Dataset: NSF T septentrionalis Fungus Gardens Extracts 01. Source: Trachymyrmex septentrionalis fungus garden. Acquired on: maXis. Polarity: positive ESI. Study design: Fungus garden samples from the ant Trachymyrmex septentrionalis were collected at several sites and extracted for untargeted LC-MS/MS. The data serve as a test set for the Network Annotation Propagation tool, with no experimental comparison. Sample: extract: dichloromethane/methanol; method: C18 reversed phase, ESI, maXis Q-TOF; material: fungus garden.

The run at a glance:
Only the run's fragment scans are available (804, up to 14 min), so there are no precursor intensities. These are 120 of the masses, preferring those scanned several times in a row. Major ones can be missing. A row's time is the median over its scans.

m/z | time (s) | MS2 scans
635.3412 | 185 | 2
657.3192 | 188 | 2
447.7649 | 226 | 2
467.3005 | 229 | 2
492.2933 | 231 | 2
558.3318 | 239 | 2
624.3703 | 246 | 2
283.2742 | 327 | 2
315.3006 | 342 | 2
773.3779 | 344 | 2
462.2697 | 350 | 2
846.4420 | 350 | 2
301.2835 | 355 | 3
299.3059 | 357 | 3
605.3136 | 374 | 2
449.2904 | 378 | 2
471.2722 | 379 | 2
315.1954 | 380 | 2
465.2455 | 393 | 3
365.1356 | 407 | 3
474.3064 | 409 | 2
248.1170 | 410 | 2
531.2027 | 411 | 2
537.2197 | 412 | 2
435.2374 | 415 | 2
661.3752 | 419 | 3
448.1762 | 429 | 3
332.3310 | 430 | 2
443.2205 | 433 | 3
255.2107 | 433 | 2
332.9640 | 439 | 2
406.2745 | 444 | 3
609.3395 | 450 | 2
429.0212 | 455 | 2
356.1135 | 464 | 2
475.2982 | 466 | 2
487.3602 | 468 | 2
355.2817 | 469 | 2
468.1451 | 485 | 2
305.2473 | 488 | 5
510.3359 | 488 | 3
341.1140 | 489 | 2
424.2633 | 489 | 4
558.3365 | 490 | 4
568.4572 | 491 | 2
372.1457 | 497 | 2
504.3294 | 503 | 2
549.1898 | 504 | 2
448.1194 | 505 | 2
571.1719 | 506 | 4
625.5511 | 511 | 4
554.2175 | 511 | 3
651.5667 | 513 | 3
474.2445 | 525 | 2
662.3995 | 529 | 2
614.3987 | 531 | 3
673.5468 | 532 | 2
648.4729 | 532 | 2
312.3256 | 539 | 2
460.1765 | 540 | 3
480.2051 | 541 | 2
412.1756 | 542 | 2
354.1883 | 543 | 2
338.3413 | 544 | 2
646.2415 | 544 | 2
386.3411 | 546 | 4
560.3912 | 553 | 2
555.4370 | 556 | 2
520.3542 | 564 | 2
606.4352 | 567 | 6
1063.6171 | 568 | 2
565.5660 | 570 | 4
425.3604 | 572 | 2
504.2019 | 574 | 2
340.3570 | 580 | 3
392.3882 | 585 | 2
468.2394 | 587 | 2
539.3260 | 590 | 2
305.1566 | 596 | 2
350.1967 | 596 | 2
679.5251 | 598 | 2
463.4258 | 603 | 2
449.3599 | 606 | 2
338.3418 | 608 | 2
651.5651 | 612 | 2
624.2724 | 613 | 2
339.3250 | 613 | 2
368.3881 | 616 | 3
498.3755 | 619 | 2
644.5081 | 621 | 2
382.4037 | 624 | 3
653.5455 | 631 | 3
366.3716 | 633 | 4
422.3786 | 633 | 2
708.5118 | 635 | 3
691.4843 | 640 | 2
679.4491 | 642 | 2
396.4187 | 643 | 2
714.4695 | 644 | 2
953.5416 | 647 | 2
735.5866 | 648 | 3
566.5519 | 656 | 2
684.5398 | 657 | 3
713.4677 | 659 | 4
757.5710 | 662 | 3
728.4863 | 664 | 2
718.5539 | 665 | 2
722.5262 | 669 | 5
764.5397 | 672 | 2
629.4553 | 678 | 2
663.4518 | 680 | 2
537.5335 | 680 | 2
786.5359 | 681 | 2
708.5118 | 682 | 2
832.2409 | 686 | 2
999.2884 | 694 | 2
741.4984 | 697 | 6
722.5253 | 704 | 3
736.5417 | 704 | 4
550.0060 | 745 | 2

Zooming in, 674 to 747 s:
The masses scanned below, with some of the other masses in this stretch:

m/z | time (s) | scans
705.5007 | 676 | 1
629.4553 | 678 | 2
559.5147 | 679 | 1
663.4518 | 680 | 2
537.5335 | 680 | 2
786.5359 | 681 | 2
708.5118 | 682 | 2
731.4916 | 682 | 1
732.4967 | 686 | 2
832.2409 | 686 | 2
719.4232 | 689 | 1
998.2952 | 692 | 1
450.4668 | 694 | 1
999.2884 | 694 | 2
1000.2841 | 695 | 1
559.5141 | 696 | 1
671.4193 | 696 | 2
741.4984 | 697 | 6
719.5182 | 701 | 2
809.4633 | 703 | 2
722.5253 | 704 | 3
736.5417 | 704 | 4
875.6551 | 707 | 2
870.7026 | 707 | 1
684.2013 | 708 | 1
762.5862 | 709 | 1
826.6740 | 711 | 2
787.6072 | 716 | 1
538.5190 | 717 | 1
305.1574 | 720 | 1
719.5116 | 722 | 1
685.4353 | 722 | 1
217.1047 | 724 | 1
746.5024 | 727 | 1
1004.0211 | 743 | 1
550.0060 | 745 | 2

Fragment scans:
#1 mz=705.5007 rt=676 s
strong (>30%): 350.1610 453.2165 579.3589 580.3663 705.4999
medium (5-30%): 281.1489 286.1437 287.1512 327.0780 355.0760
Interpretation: Ion formula probably C45H70O4P+. A better scan would help confirm this.
Possible structures for C45H69O4P [M+H]+ (probability): tris(4-nonylphenyl) phosphate, CCCCCCCCCc1ccc(OP(=O)(Oc2ccc(CCCCCCCCC)cc2)Oc2ccc(CCCCCCCCC)cc2)cc1 (0.05); tris(2-nonylphenyl) phosphate, CCCCCCCCCc1ccccc1OP(=O)(Oc1ccccc1CCCCCCCCC)Oc1ccccc1CCCCCCCCC (0.05); other (0.90)

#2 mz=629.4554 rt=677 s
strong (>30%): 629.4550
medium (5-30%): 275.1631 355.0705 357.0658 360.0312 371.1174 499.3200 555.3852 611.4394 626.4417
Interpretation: Ion formula probably C40H62NaO4+. Another ion of the same compound would help confirm this.

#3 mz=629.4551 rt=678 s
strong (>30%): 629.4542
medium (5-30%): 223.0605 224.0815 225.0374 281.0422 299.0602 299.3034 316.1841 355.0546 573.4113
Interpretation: Ion formula probably C40H62NaO4+. Another ion of the same compound would help confirm this.

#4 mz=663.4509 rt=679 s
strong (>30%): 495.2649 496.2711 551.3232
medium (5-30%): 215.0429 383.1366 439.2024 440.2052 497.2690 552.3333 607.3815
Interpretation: Likely Tris(2,4-di-tert-butylphenyl)phosphate, CC(C)(C)c1ccc(OP(=O)(Oc2ccc(C(C)(C)C)cc2C(C)(C)C)Oc2ccc(C(C)(C)C)cc2C(C)(C)C)c(C(C)(C)C)c1 (C42H63O4P, [M+H]+). Likely class: Organic phosphoric acids and derivatives.
Possible structures for C42H63O4P [M+H]+ (probability): Tris(2,4-di-tert-butylphenyl)phosphate, CC(C)(C)c1ccc(OP(=O)(Oc2ccc(C(C)(C)C)cc2C(C)(C)C)Oc2ccc(C(C)(C)C)cc2C(C)(C)C)c(C(C)(C)C)c1 (0.82); other (0.18)

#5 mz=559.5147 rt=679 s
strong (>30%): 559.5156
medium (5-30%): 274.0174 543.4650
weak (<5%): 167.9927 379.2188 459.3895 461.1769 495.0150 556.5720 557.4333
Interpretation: Ion formula probably C34H68N2NaO2+. Another ion of the same compound would help confirm this.

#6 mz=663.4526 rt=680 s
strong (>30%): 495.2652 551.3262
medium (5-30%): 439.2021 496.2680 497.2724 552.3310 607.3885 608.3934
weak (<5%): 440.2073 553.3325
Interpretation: [M+H]+ of Tris(2,4-di-tert-butylphenyl)phosphate (C42H63O4P); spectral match. CC(C)(C)c1ccc(OP(=O)(Oc2ccc(C(C)(C)C)cc2C(C)(C)C)Oc2ccc(C(C)(C)C)cc2C(C)(C)C)c(C(C)(C)C)c1

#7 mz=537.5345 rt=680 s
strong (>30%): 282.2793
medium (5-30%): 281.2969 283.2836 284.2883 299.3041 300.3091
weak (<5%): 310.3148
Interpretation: Tentatively N-[2-(hexadecanoylamino)ethyl]hexadecanamide, CCCCCCCCCCCCCCCC(=O)NCCNC(=O)CCCCCCCCCCCCCCC or a related isomer (C34H68N2O2, [M+H]+). A better scan would help confirm this.

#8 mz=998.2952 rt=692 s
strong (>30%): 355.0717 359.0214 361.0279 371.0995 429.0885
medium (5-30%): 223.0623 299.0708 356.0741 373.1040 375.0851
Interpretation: Likely siloxane background ion. A better scan would help confirm this.

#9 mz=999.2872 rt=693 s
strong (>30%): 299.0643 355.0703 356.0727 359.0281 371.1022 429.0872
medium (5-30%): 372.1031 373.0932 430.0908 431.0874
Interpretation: Likely siloxane background ion.

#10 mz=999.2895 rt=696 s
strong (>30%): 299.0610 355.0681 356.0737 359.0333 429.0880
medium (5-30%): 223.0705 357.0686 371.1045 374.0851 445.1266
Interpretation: Likely siloxane background ion. A better scan would help confirm this.

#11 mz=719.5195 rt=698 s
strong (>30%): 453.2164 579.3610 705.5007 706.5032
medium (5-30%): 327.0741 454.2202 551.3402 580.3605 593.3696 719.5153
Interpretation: Ion formula probably C39H76O9P+. A better scan would help confirm this.

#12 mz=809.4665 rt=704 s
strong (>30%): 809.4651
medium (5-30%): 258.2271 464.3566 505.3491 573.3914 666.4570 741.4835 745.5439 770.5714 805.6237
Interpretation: Ion formula probably C41H70NaO14+. A better scan would help confirm this.

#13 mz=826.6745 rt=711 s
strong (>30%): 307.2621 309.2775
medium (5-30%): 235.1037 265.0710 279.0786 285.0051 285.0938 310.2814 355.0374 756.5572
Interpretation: Ion formula probably C48H92NO9+. Another ion of the same compound would help confirm this.

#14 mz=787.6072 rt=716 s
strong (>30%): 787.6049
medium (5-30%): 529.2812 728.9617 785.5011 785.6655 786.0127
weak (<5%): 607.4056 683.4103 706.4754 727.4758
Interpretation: Ion formula probably C44H85NO8P+. The selected precursor is its M+1 isotope peak.

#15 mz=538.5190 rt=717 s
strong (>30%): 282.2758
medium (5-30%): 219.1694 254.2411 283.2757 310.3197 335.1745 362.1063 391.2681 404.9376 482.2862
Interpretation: Ion formula probably C34H68NO3+. Much of the strong signal is not assigned to this ion.

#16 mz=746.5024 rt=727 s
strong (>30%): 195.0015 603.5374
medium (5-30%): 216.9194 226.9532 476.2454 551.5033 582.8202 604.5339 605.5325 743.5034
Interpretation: Ion formula probably C38H75NaO10P+. The selected precursor is its M+1 isotope peak.

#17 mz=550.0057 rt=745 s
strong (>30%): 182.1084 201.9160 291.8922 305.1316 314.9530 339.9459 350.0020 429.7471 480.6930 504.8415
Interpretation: Likely inorganic or metal-containing ion.

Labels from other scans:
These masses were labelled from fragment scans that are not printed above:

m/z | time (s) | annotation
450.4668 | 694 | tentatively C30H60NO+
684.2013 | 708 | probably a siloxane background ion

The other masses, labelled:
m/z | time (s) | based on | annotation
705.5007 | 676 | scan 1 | tentatively C45H70O4P+
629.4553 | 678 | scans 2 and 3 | tentatively C40H62NaO4+
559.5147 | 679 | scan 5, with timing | probably [M+Na]+ of the molecule that gives 537.5335 (tentatively N-[2-(hexadecanoylamino)ethyl]hexadecanamide or an isomer), usually a lab contaminant
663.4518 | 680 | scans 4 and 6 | likely Tris(2,4-di-tert-butylphenyl)phosphate, C42H63O4P [M+H]+, usually a lab contaminant
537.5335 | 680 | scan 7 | tentatively N-[2-(hexadecanoylamino)ethyl]hexadecanamide or an isomer, C34H68N2O2 [M+H]+, usually a lab contaminant
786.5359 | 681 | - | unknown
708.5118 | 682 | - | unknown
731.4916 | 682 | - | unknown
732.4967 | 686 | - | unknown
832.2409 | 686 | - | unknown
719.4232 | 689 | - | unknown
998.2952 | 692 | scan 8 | probably a siloxane background ion
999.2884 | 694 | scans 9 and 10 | probably a siloxane background ion
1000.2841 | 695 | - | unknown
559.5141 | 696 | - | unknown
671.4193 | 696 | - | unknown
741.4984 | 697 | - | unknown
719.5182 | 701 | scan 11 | tentatively C39H76O9P+
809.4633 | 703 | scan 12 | tentatively C41H70NaO14+
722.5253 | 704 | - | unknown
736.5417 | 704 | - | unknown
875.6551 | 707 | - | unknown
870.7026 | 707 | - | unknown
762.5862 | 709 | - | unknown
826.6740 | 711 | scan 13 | tentatively C48H92NO9+
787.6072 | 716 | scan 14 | perhaps an isotope peak of C44H85NO8P+
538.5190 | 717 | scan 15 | tentatively C34H68NO3+ (the spectrum may be mixed)
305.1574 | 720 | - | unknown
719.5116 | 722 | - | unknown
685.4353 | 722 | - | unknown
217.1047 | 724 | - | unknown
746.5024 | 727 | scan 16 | perhaps an isotope peak of C38H75NaO10P+
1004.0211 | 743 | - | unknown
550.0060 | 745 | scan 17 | probably an inorganic or metal-containing ion

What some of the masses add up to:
- At 680 s, 2 masses probably come from one molecule, tentatively N-[2-(hexadecanoylamino)ethyl]hexadecanamide or an isomer (C34H68N2O2), usually a lab contaminant: 537.5335 [M+H]+ and 559.5147 [M+Na]+.